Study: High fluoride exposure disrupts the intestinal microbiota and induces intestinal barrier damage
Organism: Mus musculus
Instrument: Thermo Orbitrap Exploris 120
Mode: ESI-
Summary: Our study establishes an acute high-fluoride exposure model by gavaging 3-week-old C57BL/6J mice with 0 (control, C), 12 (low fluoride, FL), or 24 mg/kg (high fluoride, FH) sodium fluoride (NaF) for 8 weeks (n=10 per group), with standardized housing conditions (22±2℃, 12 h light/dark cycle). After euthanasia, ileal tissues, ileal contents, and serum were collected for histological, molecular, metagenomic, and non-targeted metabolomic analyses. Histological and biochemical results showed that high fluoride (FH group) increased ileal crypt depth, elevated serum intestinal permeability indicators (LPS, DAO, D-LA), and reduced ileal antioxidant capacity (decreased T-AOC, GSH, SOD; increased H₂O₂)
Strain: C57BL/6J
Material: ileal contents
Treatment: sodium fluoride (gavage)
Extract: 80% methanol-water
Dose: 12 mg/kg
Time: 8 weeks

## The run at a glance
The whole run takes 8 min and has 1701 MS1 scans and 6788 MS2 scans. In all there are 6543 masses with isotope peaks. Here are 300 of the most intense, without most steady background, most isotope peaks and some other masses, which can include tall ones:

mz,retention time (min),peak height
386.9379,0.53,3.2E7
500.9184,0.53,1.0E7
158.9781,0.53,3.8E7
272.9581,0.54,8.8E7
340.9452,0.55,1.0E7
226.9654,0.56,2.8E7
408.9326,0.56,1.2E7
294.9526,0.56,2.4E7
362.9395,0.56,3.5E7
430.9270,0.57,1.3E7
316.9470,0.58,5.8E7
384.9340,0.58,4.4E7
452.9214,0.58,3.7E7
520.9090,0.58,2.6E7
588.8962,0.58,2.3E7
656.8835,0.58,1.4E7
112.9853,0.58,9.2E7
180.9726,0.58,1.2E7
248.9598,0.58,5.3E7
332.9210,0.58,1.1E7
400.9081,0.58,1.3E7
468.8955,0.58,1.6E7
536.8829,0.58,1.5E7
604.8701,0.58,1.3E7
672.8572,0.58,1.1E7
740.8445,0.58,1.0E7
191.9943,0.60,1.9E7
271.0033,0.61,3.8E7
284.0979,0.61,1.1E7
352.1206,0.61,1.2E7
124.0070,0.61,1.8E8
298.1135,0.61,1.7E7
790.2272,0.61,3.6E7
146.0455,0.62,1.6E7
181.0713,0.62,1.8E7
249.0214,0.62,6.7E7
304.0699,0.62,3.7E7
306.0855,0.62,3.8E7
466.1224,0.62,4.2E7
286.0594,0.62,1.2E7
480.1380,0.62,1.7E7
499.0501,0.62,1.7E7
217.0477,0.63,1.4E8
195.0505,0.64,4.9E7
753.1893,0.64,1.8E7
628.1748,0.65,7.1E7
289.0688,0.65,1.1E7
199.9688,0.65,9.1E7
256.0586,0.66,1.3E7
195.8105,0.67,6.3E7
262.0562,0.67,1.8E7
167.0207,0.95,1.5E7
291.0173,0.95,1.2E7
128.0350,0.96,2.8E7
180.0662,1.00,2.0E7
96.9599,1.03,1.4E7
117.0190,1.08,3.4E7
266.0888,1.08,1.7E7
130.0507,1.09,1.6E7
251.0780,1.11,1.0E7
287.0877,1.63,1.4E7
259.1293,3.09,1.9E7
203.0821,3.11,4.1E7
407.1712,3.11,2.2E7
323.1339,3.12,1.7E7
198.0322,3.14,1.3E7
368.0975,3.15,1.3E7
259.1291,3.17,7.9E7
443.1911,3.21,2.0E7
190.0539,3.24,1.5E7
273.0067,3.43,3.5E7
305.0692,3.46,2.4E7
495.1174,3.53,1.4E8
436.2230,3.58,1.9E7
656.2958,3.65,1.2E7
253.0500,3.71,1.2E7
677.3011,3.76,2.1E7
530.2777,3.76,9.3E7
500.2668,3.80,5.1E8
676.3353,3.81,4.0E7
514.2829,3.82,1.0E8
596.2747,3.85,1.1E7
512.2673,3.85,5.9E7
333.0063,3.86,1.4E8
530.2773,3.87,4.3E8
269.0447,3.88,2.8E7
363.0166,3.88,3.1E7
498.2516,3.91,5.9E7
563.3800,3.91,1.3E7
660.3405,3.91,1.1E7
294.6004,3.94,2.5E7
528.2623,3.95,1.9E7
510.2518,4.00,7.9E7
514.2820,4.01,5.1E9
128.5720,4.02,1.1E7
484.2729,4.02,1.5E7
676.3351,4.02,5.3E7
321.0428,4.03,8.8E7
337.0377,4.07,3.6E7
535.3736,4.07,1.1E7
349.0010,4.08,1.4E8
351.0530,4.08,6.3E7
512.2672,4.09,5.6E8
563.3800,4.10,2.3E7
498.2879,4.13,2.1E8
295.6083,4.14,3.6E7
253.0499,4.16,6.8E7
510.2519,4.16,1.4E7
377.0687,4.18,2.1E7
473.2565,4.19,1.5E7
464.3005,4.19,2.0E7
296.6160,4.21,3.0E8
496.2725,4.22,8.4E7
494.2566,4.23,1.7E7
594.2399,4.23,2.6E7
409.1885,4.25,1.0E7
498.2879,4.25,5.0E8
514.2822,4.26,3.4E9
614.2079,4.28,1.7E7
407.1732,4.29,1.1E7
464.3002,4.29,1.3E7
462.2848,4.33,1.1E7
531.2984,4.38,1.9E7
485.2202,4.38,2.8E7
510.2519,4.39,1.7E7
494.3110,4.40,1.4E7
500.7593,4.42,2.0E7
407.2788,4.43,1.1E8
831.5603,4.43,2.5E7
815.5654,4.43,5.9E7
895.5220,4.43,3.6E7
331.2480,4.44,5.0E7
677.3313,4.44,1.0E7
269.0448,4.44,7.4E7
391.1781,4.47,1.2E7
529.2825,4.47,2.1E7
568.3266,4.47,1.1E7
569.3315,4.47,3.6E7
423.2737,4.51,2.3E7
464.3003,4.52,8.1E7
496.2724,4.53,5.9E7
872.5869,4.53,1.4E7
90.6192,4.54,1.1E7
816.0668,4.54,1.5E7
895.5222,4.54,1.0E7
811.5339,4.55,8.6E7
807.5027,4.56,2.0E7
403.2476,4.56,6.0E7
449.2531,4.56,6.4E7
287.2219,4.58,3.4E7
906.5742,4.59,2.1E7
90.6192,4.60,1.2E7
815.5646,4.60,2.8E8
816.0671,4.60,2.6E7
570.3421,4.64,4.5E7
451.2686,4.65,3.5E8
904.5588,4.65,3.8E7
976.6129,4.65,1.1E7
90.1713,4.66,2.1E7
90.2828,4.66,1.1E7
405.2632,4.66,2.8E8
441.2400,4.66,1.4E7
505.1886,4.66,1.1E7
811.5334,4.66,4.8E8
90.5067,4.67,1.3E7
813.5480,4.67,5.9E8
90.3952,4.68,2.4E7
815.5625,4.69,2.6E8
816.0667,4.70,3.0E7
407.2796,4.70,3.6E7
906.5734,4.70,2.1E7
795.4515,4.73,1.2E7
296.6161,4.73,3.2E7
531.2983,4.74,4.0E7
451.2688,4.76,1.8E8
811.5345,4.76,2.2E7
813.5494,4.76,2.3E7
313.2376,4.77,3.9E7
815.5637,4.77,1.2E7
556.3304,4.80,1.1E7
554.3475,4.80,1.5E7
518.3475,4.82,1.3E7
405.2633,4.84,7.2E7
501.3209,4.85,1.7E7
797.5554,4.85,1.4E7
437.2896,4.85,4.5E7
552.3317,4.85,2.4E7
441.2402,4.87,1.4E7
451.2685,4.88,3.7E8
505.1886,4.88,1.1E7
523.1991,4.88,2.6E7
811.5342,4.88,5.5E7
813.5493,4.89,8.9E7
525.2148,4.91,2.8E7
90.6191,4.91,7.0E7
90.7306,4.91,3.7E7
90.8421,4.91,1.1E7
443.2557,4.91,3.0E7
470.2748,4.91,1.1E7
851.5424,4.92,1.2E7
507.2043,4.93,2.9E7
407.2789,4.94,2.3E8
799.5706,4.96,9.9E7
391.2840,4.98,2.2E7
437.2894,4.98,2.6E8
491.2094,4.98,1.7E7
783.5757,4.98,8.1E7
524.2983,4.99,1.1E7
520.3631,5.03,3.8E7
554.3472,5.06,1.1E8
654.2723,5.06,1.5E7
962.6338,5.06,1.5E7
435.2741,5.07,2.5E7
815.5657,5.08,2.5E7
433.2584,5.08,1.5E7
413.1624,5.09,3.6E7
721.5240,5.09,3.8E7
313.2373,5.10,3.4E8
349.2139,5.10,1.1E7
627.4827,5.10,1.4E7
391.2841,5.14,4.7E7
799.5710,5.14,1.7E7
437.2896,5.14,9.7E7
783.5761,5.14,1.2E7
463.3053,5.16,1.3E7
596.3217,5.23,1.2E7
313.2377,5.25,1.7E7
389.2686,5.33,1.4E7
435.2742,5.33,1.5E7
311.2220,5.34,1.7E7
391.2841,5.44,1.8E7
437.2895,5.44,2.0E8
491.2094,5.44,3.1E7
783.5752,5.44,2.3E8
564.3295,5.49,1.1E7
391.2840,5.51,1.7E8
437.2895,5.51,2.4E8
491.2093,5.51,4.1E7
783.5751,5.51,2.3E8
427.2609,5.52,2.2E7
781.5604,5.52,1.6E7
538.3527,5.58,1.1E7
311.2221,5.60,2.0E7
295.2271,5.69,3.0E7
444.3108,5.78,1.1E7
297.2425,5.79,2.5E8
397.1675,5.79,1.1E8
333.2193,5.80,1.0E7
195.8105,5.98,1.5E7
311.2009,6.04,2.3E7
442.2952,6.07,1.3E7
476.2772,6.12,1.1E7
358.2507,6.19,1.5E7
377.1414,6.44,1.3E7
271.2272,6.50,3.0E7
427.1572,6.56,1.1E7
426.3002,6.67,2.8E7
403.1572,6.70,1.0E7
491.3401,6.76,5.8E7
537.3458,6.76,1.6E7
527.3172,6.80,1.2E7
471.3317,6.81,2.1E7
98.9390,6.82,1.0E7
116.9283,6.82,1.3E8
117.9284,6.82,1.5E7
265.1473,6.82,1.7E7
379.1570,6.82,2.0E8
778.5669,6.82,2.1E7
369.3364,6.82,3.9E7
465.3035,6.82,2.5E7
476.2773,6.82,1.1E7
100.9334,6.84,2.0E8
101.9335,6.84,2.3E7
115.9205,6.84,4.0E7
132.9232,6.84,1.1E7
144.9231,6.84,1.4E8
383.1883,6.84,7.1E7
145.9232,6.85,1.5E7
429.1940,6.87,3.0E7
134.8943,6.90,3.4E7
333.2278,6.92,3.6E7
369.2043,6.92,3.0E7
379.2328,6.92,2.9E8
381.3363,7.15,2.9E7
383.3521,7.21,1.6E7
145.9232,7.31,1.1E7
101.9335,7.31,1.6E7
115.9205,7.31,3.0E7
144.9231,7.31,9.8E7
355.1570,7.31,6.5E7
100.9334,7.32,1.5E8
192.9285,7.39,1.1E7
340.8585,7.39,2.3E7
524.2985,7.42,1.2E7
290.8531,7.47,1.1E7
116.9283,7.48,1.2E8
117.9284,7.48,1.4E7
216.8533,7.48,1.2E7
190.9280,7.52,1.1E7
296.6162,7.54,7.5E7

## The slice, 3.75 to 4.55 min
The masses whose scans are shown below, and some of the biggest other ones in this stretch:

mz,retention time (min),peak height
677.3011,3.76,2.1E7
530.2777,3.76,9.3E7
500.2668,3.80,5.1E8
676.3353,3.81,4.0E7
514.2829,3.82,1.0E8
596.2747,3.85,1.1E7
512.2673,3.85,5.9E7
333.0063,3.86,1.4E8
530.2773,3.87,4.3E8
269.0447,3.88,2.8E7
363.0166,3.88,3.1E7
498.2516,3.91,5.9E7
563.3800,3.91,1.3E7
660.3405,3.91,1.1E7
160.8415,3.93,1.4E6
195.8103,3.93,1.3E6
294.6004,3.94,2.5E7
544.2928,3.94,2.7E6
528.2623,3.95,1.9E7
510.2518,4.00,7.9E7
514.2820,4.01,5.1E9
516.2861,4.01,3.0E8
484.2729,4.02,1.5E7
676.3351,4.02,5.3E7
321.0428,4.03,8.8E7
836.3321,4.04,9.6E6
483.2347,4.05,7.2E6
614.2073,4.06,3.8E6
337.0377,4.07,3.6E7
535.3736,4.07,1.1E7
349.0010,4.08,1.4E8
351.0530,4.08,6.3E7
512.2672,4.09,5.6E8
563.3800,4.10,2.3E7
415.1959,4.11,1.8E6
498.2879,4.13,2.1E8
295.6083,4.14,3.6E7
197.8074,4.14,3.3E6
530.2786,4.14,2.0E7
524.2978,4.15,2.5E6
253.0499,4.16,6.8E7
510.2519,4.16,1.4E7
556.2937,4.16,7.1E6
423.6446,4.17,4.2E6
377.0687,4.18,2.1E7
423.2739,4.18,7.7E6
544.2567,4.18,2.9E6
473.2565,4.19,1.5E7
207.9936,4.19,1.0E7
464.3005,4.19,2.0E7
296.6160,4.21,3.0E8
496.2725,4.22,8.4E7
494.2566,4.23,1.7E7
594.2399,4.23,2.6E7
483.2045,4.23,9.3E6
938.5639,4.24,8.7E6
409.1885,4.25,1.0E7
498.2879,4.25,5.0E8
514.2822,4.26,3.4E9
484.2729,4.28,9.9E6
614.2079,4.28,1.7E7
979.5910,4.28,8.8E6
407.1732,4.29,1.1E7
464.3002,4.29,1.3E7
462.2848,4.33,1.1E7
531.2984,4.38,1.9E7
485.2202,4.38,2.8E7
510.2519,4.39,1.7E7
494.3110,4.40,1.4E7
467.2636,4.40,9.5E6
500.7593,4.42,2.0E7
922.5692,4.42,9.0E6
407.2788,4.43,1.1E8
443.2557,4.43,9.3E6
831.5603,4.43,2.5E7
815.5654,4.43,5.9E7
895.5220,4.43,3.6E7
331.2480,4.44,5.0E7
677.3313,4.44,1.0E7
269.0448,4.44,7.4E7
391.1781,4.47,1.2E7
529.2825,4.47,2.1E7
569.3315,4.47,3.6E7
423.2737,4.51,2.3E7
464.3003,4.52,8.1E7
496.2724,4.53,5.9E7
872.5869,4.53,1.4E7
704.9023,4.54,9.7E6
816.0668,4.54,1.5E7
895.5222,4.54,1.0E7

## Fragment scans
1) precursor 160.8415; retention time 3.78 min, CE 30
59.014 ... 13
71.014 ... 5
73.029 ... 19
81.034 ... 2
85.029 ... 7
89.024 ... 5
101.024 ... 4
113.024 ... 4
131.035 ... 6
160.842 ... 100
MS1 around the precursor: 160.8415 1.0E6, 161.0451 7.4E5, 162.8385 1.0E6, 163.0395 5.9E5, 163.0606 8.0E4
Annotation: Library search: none. No formula scored well.

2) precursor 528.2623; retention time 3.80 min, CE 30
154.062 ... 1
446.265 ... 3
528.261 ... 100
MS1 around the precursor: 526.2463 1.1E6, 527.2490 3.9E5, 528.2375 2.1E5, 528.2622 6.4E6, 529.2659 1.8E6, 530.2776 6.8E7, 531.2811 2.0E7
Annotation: Tentative composition C26H42NO8S-. This scan alone may not settle the call.

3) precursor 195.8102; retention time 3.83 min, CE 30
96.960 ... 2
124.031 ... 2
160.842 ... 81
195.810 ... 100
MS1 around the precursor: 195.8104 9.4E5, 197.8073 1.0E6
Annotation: Likely inorganic or metal-containing ion. This scan alone may not settle the call.

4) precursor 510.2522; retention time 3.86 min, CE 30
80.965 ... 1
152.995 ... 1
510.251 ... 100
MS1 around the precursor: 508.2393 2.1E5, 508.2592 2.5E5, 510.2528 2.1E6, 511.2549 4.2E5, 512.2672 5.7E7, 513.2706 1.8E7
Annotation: Tentative composition C26H40NO7S-. Another ion of the same compound would help confirm this.

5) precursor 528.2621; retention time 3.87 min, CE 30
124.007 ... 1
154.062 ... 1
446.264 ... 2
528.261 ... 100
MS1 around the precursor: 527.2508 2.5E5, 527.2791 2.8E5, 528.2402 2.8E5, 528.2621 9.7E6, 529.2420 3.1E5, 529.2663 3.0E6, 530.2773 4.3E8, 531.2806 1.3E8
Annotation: Tentative composition C26H42NO8S-. This scan alone may not settle the call.

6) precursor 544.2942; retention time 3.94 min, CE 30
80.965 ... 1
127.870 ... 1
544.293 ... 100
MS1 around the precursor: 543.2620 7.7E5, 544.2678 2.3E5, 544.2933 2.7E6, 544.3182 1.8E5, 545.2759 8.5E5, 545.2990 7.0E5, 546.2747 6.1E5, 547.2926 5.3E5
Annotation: Likely formula C26H45NO6S ([M+HCOO]-, ion C27H46NO8S-). Class: Steroids and steroid derivatives. Another ion of the same compound would help confirm this.
Peak assignments: 544.293 precursor; 80.965 HO3S-

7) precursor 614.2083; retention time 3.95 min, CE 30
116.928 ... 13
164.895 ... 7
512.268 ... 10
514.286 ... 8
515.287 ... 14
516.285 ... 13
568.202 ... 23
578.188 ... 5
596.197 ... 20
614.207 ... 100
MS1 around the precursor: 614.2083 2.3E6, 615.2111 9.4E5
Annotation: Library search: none. No formula scored well. Losses from the precursor: H2O to 596.197, 2 H2O to 578.188, CH2O2 to 568.202.

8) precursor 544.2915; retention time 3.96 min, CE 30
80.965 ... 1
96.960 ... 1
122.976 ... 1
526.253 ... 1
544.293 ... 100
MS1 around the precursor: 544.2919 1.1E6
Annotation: Tentative composition C27H46NO8S-. Another ion of the same compound would help confirm this.
Peak assignments: 544.293 precursor; 122.976 C2H3O4S-; 96.960 HO4S-; 80.965 HO3S-

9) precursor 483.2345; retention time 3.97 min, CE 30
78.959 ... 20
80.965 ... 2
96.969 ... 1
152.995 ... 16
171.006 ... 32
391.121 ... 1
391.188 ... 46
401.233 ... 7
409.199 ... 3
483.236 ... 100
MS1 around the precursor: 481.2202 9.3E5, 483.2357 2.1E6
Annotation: Likely formula C21H41O10P ([M-H]-, ion C21H40O10P-). Class: Glycerophospholipids.
Peak assignments: 483.236 precursor; 409.199 C18H34O8P- (loss of C3H6O2); 391.188 C18H32O7P- (loss of C3H8O3); 171.006 C3H8O6P-; 152.995 C3H6O5P-; 78.959 O3P-

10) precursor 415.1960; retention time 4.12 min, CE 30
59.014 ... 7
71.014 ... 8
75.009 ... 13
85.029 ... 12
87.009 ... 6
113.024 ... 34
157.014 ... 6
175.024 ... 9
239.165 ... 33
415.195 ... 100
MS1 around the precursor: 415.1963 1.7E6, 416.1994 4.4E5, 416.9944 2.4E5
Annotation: Composition C20H31O9-; not identified further.
Peak assignments: 415.195 precursor; 239.165 C14H23O3-; 175.024 C6H7O6-; 157.014 C6H5O5-; 113.024 C5H5O3-; 87.009 C3H3O3-; 85.029 C4H5O2-; 75.009 C2H3O3-; 71.014 C3H3O2-; 59.014 C2H3O2-

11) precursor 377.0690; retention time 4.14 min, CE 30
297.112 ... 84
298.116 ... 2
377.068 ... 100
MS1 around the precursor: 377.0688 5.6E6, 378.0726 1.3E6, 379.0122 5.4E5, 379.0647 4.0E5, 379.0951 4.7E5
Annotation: Likely formula C18H18O7S ([M-H]-, ion C18H17O7S-).
Peak assignments: 377.068 precursor; 297.112 C18H17O4- (loss of SO3)

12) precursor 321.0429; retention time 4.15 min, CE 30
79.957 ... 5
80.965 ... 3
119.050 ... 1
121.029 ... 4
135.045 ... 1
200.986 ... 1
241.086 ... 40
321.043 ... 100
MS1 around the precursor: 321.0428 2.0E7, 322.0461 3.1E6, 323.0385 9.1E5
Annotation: Likely formula C15H14O6S ([M-H]-, ion C15H13O6S-).
Chance of each structure for C15H14O6S [M-H]-: O=S(=O)(O)Oc1ccc(C2COc3cc(O)ccc3C2)cc1, p=0.44; O=S(=O)(O)Oc1ccc2c(c1)OCC(c1ccc(O)cc1)C2 (in silico), p=0.03; other, p=0.53
Peak assignments: 321.043 precursor; 241.086 C15H13O3- (loss of SO3); 121.029 C7H5O2-; 80.965 HO3S-

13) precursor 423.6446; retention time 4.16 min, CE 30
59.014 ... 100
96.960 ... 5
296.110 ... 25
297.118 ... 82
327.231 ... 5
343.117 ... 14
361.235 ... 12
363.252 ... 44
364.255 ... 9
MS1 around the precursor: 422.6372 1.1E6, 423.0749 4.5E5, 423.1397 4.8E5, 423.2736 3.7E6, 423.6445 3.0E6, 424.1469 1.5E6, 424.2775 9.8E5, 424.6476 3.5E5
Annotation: Likely multiply charged ion. Another ion of the same compound would help confirm this. The spectrum may be mixed.

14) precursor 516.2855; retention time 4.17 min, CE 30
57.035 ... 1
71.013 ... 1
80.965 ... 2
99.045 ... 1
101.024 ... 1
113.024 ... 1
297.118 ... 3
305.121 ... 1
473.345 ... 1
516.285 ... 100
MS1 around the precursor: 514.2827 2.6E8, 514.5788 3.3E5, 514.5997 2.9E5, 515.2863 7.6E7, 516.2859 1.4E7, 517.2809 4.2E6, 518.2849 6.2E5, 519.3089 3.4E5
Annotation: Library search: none. No formula scored well.

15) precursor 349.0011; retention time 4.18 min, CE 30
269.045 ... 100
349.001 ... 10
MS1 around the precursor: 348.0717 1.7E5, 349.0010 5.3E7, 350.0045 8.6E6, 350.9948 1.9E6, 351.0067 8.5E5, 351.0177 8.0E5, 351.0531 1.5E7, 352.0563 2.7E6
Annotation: Likely formula C15H10O8S ([M-H]-, ion C15H9O8S-).
Peak assignments: 349.001 precursor; 269.045 C15H9O5- (loss of SO3)

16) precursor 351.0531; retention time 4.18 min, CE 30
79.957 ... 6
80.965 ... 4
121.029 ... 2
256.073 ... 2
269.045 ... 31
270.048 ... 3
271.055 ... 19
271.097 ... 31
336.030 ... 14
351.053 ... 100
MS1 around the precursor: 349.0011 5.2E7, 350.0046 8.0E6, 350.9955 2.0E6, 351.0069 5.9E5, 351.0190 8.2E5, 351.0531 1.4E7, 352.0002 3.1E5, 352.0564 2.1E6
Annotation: Likely formula C16H16O7S ([M-H]-, ion C16H15O7S-).
Peak assignments: 351.053 precursor; 336.030 C15H12O7S-•; 271.097 C16H15O4- (loss of SO3); 269.045 C15H9O5-; 121.029 C7H5O2-; 80.965 HO3S-

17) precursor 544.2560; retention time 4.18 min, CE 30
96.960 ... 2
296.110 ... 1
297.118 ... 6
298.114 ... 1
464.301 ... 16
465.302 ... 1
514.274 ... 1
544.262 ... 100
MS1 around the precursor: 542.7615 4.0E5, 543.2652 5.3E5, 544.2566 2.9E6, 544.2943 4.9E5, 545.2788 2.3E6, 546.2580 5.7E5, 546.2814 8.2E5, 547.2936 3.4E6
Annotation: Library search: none. Formula candidates: C26H42NO9S-, score 0.16. Losses from the precursor: SO3 to 464.301.

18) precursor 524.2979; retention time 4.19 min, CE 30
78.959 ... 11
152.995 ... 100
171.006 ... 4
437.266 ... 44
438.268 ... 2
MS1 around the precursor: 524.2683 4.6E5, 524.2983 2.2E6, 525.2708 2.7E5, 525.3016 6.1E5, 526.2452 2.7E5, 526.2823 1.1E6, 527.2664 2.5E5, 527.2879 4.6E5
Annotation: [M-H]- of LPS 18:0, C24H48NO9P; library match, given at the level the spectrum supports.
Peak assignments: 437.266 C21H42O7P- (loss of C3H5NO2); 171.006 C3H8O6P-; 152.995 C3H6O5P-; 78.959 O3P-

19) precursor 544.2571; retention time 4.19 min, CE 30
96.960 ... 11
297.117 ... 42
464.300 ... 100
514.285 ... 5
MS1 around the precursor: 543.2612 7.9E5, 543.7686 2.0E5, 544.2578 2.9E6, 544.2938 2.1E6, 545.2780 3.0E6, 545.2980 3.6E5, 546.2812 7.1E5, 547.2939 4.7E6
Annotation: Likely formula C26H43NO9S ([M-H]-, ion C26H42NO9S-). Class: Steroids and steroid derivatives.
Peak assignments: 464.300 C26H42NO6- (loss of SO3); 297.117 C11H21O9-; 96.960 HO4S-

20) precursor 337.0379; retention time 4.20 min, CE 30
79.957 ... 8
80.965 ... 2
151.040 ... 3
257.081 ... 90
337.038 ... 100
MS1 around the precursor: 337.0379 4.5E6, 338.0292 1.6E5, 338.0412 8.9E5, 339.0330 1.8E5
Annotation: Composition C15H13O7S-; not identified further.
Peak assignments: 337.038 precursor; 257.081 C15H13O4- (loss of SO3)

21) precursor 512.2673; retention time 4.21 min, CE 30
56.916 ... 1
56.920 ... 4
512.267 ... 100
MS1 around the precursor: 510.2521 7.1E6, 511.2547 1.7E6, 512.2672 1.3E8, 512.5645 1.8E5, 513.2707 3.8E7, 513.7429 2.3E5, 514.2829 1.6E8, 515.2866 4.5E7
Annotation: Tentative composition C26H42NO7S-. Another ion of the same compound would help confirm this.

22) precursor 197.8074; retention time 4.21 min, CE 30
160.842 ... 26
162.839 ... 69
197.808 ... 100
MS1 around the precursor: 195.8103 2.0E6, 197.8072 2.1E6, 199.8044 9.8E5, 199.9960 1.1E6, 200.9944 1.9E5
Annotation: Likely inorganic or metal-containing ion. This scan alone may not settle the call.

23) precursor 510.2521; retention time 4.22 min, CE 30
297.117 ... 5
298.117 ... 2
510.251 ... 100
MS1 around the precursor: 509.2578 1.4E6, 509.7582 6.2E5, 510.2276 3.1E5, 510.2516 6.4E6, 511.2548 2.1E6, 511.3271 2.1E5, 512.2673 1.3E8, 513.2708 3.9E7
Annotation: Tentative composition C26H40NO7S-. Another ion of the same compound would help confirm this.

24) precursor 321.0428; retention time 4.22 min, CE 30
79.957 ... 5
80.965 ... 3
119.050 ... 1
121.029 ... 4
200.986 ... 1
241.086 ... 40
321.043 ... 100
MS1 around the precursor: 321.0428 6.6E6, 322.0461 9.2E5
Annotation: Likely formula C15H14O6S ([M-H]-, ion C15H13O6S-).
Chance of each structure for C15H14O6S [M-H]-: O=S(=O)(O)Oc1ccc(C2COc3cc(O)ccc3C2)cc1, p=0.44; O=S(=O)(O)Oc1ccc2c(c1)OCC(c1ccc(O)cc1)C2 (in silico), p=0.03; other, p=0.53
Peak assignments: 321.043 precursor; 241.086 C15H13O3- (loss of SO3); 121.029 C7H5O2-; 80.965 HO3S-

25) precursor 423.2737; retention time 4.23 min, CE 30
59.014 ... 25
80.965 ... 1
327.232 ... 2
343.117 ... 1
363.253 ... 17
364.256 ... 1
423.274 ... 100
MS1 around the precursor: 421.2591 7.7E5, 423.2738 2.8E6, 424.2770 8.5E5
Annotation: Composition C24H39O6-; not identified further.
Peak assignments: 423.274 precursor; 363.253 C22H35O4- (loss of C2H4O2); 327.232 C22H31O2-; 59.014 C2H3O2-

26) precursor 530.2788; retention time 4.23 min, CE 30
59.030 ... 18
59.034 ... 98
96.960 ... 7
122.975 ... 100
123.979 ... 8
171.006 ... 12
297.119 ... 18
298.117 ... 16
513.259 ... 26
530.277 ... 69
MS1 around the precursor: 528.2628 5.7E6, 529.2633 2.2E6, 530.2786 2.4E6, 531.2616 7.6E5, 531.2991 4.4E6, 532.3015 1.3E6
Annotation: Tentative composition C26H44NO8S-. This scan alone may not settle the call.

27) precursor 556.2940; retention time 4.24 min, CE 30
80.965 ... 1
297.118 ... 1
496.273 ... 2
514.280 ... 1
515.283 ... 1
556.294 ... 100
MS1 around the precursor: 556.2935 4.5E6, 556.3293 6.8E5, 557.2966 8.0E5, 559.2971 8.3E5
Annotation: Tentative composition C28H46NO8S-. This scan alone may not settle the call.
Peak assignments: 556.294 precursor; 496.273 C26H42NO6S- (loss of C2H4O2); 297.118 C18H19NOS-•; 80.965 HO3S-

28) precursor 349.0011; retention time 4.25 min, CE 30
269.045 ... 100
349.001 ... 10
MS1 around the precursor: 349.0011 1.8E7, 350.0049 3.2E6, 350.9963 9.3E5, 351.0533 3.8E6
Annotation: Likely formula C15H10O8S ([M-H]-, ion C15H9O8S-).
Peak assignments: 349.001 precursor; 269.045 C15H9O5- (loss of SO3)

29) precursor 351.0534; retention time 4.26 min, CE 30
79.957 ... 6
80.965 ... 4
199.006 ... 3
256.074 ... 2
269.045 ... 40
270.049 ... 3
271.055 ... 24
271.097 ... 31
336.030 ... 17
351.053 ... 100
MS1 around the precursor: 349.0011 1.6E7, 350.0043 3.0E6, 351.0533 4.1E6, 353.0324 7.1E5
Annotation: Likely formula C16H16O7S ([M-H]-, ion C16H15O7S-).
Peak assignments: 351.053 precursor; 336.030 C15H12O7S-•; 271.097 C16H15O4- (loss of SO3); 269.045 C15H9O5-; 199.006 C8H7O4S-; 80.965 HO3S-

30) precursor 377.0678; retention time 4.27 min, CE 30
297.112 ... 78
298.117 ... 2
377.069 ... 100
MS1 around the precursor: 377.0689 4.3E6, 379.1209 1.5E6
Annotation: Likely formula C18H18O7S ([M-H]-, ion C18H17O7S-).
Peak assignments: 377.069 precursor; 297.112 C18H17O4- (loss of SO3)

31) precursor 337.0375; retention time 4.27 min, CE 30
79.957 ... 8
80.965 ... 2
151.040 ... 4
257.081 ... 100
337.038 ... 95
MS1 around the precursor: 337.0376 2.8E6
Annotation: Likely formula C15H14O7S ([M-H]-, ion C15H13O7S-).
Peak assignments: 337.038 precursor; 257.081 C15H13O4- (loss of SO3); 151.040 C8H7O3-

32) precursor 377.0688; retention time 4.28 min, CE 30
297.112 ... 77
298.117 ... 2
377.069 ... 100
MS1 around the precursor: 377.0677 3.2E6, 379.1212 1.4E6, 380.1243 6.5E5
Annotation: Likely formula C18H18O7S ([M-H]-, ion C18H17O7S-).
Peak assignments: 377.069 precursor; 297.112 C18H17O4- (loss of SO3)

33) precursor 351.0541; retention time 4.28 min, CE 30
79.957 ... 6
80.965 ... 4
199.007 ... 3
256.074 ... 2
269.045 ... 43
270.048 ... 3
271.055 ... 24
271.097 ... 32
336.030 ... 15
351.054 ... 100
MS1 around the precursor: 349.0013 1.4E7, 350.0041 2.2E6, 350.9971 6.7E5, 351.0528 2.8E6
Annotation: Likely formula C16H16O7S ([M-H]-, ion C16H15O7S-).
Peak assignments: 351.054 precursor; 336.030 C15H12O7S-•; 271.097 C16H15O4- (loss of SO3); 269.045 C15H9O5-; 199.007 C8H7O4S-; 80.965 HO3S-

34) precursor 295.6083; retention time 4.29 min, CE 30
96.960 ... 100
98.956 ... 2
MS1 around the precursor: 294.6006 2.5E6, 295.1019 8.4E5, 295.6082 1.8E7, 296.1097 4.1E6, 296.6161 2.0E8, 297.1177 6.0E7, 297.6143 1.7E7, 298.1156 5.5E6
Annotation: Likely multiply charged ion. Another ion of the same compound would help confirm this.

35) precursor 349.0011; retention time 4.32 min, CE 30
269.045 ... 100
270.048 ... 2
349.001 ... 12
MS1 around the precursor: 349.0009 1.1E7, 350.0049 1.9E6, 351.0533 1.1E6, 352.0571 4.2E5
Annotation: Likely formula C15H10O8S ([M-H]-, ion C15H9O8S-).
Peak assignments: 349.001 precursor; 269.045 C15H9O5- (loss of SO3)

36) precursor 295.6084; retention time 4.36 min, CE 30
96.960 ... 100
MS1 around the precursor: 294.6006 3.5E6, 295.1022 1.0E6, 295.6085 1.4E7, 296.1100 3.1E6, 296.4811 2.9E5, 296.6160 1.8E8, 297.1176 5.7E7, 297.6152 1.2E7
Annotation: Likely inorganic or metal-containing ion.

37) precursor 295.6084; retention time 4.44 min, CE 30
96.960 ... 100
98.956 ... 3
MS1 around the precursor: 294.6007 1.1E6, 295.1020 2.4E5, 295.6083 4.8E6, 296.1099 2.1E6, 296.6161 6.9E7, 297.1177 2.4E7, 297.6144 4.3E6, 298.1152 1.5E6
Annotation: Likely inorganic or metal-containing ion.

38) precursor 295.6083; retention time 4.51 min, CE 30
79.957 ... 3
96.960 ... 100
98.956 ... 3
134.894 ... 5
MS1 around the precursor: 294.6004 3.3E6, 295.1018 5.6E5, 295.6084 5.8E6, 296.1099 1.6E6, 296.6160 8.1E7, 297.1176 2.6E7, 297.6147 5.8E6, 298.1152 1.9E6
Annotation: Likely inorganic or metal-containing ion.

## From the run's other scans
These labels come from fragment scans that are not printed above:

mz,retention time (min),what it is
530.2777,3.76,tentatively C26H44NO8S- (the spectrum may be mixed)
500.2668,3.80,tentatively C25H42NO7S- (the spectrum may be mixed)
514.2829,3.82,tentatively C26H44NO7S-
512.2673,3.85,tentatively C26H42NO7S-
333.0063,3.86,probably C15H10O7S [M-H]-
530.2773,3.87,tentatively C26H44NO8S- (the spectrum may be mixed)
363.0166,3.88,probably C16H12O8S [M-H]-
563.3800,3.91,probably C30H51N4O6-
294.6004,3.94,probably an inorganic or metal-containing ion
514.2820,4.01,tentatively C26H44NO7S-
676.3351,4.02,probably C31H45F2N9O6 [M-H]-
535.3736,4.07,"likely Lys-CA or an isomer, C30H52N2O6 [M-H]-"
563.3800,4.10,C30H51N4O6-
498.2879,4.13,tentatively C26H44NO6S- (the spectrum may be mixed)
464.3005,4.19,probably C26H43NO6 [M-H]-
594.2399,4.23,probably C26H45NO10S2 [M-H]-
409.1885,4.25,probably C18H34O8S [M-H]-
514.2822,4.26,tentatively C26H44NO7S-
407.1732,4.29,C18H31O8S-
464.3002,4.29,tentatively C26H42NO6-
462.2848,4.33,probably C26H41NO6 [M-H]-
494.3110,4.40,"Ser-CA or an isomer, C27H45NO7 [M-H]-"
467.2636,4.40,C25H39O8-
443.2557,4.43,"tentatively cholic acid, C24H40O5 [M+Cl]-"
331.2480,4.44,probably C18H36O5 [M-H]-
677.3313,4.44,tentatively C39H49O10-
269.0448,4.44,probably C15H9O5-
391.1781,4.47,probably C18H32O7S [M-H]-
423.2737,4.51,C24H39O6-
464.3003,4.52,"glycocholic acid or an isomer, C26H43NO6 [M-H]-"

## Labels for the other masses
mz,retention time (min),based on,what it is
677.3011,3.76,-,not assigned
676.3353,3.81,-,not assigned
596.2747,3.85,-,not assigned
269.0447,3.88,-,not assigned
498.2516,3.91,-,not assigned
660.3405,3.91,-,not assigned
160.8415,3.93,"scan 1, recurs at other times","not assigned (perhaps background, or a peak's tail)"
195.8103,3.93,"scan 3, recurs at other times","probably an inorganic or metal-containing ion (perhaps background, or a peak's tail)"
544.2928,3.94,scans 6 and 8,probably C26H45NO6S [M+HCOO]-
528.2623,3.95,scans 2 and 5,tentatively C26H42NO8S-
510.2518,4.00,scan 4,tentatively C26H40NO7S-
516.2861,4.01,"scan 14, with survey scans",probably an isotope peak of 514.2820
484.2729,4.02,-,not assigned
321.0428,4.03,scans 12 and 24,probably C15H14O6S [M-H]-
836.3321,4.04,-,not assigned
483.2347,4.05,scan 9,probably C21H41O10P [M-H]-
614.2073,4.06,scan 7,not assigned
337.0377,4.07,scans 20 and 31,probably C15H14O7S [M-H]-
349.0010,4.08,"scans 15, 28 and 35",probably C15H10O8S [M-H]-
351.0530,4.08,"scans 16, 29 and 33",probably C16H16O7S [M-H]-
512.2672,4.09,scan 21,tentatively C26H42NO7S-
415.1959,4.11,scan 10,C20H31O9-
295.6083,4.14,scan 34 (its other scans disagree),probably a multiply charged ion
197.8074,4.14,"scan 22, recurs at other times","probably an inorganic or metal-containing ion (perhaps background, or a peak's tail)"
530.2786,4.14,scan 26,tentatively C26H44NO8S-
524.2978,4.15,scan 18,"putatively LPS 18:0, C24H48NO9P [M-H]-"
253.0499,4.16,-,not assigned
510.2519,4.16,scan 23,tentatively C26H40NO7S-
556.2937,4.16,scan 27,tentatively C28H46NO8S-
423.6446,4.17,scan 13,probably a multiply charged ion
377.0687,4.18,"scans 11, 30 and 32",probably C18H18O7S [M-H]-
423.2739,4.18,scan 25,C24H39O6-
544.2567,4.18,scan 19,probably C26H43NO9S [M-H]-
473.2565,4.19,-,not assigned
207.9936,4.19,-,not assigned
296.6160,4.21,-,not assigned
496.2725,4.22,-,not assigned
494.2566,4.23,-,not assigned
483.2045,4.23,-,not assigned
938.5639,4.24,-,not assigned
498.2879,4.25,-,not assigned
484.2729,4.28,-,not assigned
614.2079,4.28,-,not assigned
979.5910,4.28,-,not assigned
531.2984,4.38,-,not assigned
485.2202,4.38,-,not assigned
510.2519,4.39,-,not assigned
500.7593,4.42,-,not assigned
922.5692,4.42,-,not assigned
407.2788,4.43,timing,probably [M-H]- of the molecule that gives 443.2557 (tentatively cholic acid)
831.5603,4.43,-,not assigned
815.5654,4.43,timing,probably [2M-H]- of the molecule that gives 443.2557 (tentatively cholic acid)
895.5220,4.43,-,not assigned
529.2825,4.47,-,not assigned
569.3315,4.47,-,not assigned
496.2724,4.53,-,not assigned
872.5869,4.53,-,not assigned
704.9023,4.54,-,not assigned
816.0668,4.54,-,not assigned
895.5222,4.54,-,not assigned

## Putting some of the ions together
- At 4.43 min, 3 masses probably come from one molecule, tentatively cholic acid (C24H40O5): 443.2557 [M+Cl]-, 407.2788 [M-H]- and 815.5654 [2M-H]-.